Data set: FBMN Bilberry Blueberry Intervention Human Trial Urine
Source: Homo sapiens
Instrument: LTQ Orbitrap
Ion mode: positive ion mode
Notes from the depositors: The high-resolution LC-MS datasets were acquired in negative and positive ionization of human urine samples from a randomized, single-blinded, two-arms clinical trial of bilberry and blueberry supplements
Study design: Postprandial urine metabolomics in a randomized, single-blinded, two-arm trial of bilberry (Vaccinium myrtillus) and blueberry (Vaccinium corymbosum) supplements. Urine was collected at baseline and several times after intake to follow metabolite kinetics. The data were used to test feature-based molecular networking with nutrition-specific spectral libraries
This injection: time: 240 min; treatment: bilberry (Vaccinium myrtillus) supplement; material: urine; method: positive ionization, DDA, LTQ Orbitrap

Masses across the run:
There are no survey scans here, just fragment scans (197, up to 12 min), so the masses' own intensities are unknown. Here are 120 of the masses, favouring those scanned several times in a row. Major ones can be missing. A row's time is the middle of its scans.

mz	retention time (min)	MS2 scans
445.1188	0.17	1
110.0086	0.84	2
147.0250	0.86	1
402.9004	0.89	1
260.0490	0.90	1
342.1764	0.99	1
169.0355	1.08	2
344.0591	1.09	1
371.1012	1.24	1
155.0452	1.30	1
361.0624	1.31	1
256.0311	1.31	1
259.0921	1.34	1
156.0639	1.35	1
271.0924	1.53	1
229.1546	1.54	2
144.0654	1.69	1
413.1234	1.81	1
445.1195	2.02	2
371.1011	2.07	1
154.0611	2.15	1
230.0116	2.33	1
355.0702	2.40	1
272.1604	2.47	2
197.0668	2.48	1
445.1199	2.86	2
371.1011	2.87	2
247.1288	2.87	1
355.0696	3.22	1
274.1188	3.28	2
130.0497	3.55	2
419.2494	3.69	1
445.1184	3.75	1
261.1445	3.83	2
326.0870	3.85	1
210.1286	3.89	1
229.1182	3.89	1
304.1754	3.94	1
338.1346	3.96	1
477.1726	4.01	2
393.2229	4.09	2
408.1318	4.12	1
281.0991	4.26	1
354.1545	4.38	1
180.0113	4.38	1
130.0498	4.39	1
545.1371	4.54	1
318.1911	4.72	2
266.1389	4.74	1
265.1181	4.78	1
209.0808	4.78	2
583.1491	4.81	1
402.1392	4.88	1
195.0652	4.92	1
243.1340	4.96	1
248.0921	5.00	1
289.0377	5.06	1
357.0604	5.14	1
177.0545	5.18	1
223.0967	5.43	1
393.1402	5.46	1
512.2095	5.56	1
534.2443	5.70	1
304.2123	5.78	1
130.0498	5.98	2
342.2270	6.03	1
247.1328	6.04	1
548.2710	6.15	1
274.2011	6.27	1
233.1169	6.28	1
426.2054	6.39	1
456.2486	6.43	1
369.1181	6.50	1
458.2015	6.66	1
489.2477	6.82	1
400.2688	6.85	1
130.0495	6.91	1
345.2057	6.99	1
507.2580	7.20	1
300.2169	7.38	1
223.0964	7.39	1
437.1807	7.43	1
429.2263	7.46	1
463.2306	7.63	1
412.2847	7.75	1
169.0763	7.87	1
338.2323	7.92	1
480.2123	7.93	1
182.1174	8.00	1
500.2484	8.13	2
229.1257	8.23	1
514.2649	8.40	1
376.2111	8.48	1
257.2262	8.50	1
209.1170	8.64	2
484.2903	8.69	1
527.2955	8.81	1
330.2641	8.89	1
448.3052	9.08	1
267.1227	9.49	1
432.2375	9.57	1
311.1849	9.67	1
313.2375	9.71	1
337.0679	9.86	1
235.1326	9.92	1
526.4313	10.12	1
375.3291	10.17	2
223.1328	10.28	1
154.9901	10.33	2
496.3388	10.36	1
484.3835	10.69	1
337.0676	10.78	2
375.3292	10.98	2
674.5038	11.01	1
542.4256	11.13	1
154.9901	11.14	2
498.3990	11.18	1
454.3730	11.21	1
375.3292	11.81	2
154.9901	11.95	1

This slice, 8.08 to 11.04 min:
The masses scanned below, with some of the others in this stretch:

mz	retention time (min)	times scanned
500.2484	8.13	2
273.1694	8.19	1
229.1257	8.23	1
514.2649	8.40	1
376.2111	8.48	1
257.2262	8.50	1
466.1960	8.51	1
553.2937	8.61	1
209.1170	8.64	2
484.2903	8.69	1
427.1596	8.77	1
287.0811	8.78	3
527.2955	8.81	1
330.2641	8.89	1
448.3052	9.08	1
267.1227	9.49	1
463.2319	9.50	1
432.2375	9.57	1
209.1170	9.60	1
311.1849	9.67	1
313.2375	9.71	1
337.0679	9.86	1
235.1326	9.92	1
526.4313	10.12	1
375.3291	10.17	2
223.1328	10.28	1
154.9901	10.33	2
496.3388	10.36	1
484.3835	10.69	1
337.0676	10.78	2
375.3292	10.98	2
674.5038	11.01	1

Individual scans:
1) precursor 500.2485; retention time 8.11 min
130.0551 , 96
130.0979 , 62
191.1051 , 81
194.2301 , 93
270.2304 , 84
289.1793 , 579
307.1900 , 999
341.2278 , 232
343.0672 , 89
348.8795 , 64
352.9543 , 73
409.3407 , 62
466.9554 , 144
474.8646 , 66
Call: C24H38NO10+; most likely C24H34O10 as [M+NH4]+. No structure assigned.
Annotated peaks:
- m/z 307.1900 C18H27O4+ (C6H11NO6 lost)
- m/z 289.1793 C18H25O3+

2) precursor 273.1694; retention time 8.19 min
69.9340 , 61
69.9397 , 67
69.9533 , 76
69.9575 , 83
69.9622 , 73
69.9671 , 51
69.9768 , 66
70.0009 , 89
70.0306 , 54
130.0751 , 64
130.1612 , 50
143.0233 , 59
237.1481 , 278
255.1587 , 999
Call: C14H25O5+; most likely C14H24O5 as [M+H]+. No structure assigned.
Annotated peaks:
- m/z 255.1587 C14H23O4+ (H2O lost)
- m/z 237.1481 C14H21O3+ (2 H2O lost)
Possible structures for C14H24O5 [M+H]+ (probability):
- COC1OC2(C)CCC3CCCC(CCO)C31OO2: 0.29
- not listed: 0.71

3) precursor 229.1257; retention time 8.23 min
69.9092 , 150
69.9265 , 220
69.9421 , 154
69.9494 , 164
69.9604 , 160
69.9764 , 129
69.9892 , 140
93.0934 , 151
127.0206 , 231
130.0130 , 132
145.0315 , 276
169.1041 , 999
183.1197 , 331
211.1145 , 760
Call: Best ion formula, uncertain: C12H21O2S+.
Annotated peaks:
- m/z 211.1145 C12H19OS+ (H2O lost)
- m/z 183.1197 C11H19S+ (CH2O2 lost)
- m/z 169.1041 C10H17S+ (C2H4O2 lost)
- m/z 145.0315 C6H9O2S+ (C6H12 lost)
- m/z 127.0206 C6H7OS+ (C6H14O lost)
Possible structures for C12H20O2S [M+H]+ (probability):
- Menthone-8-thioacetate, (1S,4S)-, CC(=O)SC(C)(C)C1CCC(C)CC1=O: 0.09
- 5-(2-ethylbutyl)-4-hydroxy-3,5-dimethylthiophen-2-one, CCC(CC)CC1(C)SC(=O)C(C)=C1O: 0.05
- 5-hexyl-4-methoxy-5-methylthiophen-2-one, CCCCCCC1(C)SC(=O)C=C1OC: 0.04
- not listed: 0.82

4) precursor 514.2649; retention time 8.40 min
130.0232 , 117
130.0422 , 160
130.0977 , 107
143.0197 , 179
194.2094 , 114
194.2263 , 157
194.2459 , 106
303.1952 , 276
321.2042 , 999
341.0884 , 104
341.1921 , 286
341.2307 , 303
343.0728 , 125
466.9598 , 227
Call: Best ion formula, uncertain: C25H40NO10+.
Annotated peaks:
- m/z 341.2307 C19H33O5+ (C6H7NO5 lost)
- m/z 321.2042 C19H29O4+ (C6H11NO6 lost)
- m/z 303.1952 C19H27O3+

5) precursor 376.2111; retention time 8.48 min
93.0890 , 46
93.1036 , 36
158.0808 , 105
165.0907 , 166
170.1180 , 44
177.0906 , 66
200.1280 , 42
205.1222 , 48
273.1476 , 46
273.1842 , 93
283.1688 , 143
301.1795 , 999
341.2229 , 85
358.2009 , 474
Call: C21H30NO5+; most likely C21H29NO5 as [M+H]+. No structure assigned.
Annotated peaks:
- m/z 358.2009 C21H28NO4+ (H2O lost)
- m/z 301.1795 C19H25O3+ (C2H5NO2 lost)
- m/z 283.1688 C19H23O2+ (C2H7NO3 lost)
- m/z 273.1842 C18H25O2+ (C3H5NO3 lost)
- m/z 273.1476 C17H21O3+ (C4H9NO2 lost)
- m/z 205.1222 C13H17O2+ (C8H13NO3 lost)
- m/z 200.1280 C10H18NO3+ (C11H12O2 lost)
- m/z 177.0906 C11H13O2+ (C10H17NO3 lost)
- m/z 170.1180 C9H16NO2+
- m/z 165.0907 C10H13O2+
- m/z 158.0808 C7H12NO3+

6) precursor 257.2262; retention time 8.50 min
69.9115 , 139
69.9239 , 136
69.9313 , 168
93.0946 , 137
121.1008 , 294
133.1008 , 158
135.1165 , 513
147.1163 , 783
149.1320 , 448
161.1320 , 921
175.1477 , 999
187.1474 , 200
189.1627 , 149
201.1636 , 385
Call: Best ion formula, uncertain: C19H29+.
Annotated peaks:
- m/z 201.1636 C15H21+ (C4H8 lost)
- m/z 189.1627 C14H21+ (C5H8 lost)
- m/z 187.1474 C14H19+ (C5H10 lost)
- m/z 175.1477 C13H19+ (C6H10 lost)
- m/z 161.1320 C12H17+ (C7H12 lost)
- m/z 149.1320 C11H17+ (C8H12 lost)
- m/z 147.1163 C11H15+ (C8H14 lost)
- m/z 135.1165 C10H15+ (C9H14 lost)
- m/z 133.1008 C10H13+ (C9H16 lost)
- m/z 121.1008 C9H13+ (C10H16 lost)

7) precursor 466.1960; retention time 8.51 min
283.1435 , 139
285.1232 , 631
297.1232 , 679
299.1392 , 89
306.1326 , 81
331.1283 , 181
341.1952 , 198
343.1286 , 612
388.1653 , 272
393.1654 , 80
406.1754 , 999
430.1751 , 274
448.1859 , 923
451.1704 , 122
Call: C25H28N3O6+; most likely C25H27N3O6 as [M+H]+. No structure assigned.
Annotated peaks:
- m/z 448.1859 C25H26N3O5+ (H2O lost)
- m/z 430.1751 C25H24N3O4+ (2 H2O lost)
- m/z 406.1754 C23H24N3O4+ (C2H4O2 lost)
- m/z 388.1653 C23H22N3O3+ (C2H6O3 lost)
- m/z 343.1286 C18H19N2O5+ (C7H9NO lost)
- m/z 331.1283 C17H19N2O5+ (C8H9NO lost)
- m/z 306.1326 C16H20NO5+ (C9H8N2O lost)
- m/z 299.1392 C17H19N2O3+ (C8H9NO3 lost)
- m/z 297.1232 C17H17N2O3+ (C8H11NO3 lost)
- m/z 285.1232 C16H17N2O3+ (C9H11NO3 lost)
- m/z 283.1435 C17H19N2O2+ (C8H9NO4 lost)
Possible structures for C25H27N3O6 [M+H]+ (probability):
- Uroerythrin, C=CC1=C(C)C(=O)N=C1C=c1[nH]c(=Cc2[nH]c(O)c(C)c2CCC(=O)O)c(CCC(=O)O)c1C: 0.25
- C=CC1=C(C)C(=Cc2[nH]c(C=C3NC(=O)C(C)=C3CCC(=O)O)c(CCC(=O)O)c2C)NC1=O: 0.23
- not listed: 0.52

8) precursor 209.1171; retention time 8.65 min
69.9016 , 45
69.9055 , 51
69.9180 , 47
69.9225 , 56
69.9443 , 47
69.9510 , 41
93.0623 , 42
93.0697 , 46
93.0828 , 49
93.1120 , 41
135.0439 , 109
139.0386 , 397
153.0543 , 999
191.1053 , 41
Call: Ion formula C12H17O3+; adduct and structure open. A better scan would help confirm this.
Annotated peaks:
- m/z 191.1053 C12H15O2+ (H2O lost)
- m/z 153.0543 C8H9O3+ (C4H8 lost)
- m/z 139.0386 C7H7O3+ (C5H10 lost)
- m/z 135.0439 C8H7O2+ (C4H10O lost)
- m/z 93.0697 C7H9+ (C5H8O3 lost)
Possible structures for C12H16O3 [M+H]+ (probability):
- Primin, CCCCCC1=CC(=O)C=C(OC)C1=O: 0.12
- not listed: 0.88

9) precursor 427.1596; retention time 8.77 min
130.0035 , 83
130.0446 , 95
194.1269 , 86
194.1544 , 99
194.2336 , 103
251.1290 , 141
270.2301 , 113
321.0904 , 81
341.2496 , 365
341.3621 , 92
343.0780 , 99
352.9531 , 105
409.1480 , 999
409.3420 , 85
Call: Mass differences fit H2O to 409.1480.

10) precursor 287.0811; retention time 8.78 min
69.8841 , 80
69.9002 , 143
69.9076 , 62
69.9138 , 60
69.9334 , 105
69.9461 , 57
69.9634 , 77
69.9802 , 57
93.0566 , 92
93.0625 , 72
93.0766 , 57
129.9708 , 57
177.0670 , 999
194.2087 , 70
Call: [M+H]+ of C9H20O6P2; best candidate, uncertain: CCC1(COP(C)(=O)OC)COP(C)(=O)OC1. A better scan would help confirm this.
Annotated peaks:
- m/z 177.0670 C7H14O3P+ (C2H7O3P lost)
Possible structures for C9H20O6P2 [M+H]+ (probability):
- CCC1(COP(C)(=O)OC)COP(C)(=O)OC1: 0.52
- not listed: 0.48

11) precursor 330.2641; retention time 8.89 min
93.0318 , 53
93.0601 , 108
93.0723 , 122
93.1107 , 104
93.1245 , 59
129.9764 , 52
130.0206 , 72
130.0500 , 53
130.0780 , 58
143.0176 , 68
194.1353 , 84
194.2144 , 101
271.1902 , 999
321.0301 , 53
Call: Best ion formula, uncertain: C18H36NO4+.
Annotated peaks:
- m/z 271.1902 C15H27O4+ (C3H9N lost)
- m/z 130.0500 C5H8NO3+

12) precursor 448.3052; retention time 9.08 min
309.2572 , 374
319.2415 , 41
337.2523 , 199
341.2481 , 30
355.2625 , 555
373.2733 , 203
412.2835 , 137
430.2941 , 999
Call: Ion formula C26H42NO5+; adduct and structure open. Class: Steroids and steroid derivatives.
Annotated peaks:
- m/z 430.2941 C26H40NO4+ (H2O lost)
- m/z 412.2835 C26H38NO3+ (2 H2O lost)
- m/z 373.2733 C24H37O3+ (C2H5NO2 lost)
- m/z 355.2625 C24H35O2+ (C2H7NO3 lost)
- m/z 337.2523 C24H33O+
- m/z 319.2415 C24H31+
- m/z 309.2572 C23H33+ (C3H9NO5 lost)

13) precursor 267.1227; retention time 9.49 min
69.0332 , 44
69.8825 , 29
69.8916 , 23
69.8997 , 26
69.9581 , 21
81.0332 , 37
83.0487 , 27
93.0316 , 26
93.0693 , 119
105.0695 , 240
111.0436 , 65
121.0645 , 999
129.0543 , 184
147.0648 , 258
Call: Ion formula C14H19O5+; adduct and structure open.
Annotated peaks:
- m/z 147.0648 C6H11O4+ (C8H8O lost)
- m/z 129.0543 C6H9O3+ (C8H10O2 lost)
- m/z 121.0645 C8H9O+ (C6H10O4 lost)
- m/z 111.0436 C6H7O2+ (C8H12O3 lost)
- m/z 105.0695 C8H9+ (C6H10O5 lost)
- m/z 93.0693 C7H9+ (C7H10O5 lost)
- m/z 69.0332 C4H5O+ (C10H14O4 lost)

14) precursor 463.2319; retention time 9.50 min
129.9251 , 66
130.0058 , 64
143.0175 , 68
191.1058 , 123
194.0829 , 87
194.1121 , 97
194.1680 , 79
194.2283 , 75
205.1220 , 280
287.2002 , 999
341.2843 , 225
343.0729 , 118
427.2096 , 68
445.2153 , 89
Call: Ion formula C25H35O8+; adduct and structure open.
Annotated peaks:
- m/z 427.2096 C25H31O6+ (2 H2O lost)
- m/z 287.2002 C19H27O2+ (C6H8O6 lost)
- m/z 205.1220 C13H17O2+
- m/z 191.1058 C12H15O2+

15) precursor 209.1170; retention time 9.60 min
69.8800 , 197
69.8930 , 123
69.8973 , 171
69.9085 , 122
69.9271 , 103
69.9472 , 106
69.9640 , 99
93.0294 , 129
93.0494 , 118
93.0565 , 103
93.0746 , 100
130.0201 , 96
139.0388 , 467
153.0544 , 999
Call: Ion formula C12H17O3+; adduct and structure open.
Annotated peaks:
- m/z 153.0544 C8H9O3+ (C4H8 lost)
- m/z 139.0388 C7H7O3+ (C5H10 lost)
Possible structures for C12H16O3 [M+H]+ (probability):
- Primin, CCCCCC1=CC(=O)C=C(OC)C1=O: 0.19
- not listed: 0.81

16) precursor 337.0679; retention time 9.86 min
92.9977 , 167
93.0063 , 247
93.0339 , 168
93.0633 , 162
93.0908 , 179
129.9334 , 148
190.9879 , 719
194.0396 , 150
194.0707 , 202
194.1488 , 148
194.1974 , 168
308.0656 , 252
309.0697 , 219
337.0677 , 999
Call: Best ion formula, uncertain: C17H14NaO6+.

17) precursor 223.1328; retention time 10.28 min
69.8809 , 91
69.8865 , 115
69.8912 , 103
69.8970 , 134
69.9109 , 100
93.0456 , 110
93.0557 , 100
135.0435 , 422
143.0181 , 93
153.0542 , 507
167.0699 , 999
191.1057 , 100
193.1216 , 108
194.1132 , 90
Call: Ion formula C13H19O3+; adduct and structure open.
Annotated peaks:
- m/z 193.1216 C12H17O2+ (CH2O lost)
- m/z 191.1057 C12H15O2+ (CH4O lost)
- m/z 167.0699 C9H11O3+ (C4H8 lost)
- m/z 153.0542 C8H9O3+ (C5H10 lost)
- m/z 135.0435 C8H7O2+ (C5H12O lost)

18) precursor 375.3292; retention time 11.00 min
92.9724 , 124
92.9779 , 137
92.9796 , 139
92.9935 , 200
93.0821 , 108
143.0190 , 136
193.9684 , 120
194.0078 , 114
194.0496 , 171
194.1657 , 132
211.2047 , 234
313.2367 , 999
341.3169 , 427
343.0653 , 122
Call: Unassigned.

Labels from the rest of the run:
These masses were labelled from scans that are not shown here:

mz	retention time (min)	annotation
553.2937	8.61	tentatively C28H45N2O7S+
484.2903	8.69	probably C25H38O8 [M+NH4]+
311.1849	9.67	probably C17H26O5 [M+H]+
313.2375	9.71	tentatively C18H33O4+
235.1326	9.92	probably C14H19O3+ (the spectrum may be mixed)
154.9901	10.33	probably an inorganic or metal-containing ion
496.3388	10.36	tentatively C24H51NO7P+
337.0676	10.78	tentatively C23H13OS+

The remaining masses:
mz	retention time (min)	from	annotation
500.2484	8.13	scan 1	probably C24H34O10 [M+NH4]+
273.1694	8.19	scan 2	probably C14H24O5 [M+H]+
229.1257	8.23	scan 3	tentatively C12H21O2S+
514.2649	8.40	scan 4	tentatively C25H40NO10+
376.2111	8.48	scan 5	probably C21H29NO5 [M+H]+
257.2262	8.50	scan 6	tentatively C19H29+
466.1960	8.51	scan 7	probably C25H27N3O6 [M+H]+
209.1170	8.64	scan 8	probably C12H17O3+
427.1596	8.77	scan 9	unassigned
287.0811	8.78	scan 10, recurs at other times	tentatively CCC1(COP(C)(=O)OC)COP(C)(=O)OC1, C9H20O6P2 [M+H]+, usually a lab contaminant (perhaps background, or a peak's tail)
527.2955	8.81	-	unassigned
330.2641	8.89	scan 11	tentatively C18H36NO4+
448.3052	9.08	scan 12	C26H42NO5+
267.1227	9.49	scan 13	C14H19O5+
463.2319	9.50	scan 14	C25H35O8+
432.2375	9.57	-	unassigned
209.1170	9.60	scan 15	C12H17O3+
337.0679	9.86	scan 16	tentatively C17H14NaO6+
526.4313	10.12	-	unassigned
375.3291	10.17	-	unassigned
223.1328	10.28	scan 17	C13H19O3+
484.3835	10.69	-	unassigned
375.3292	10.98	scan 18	unassigned
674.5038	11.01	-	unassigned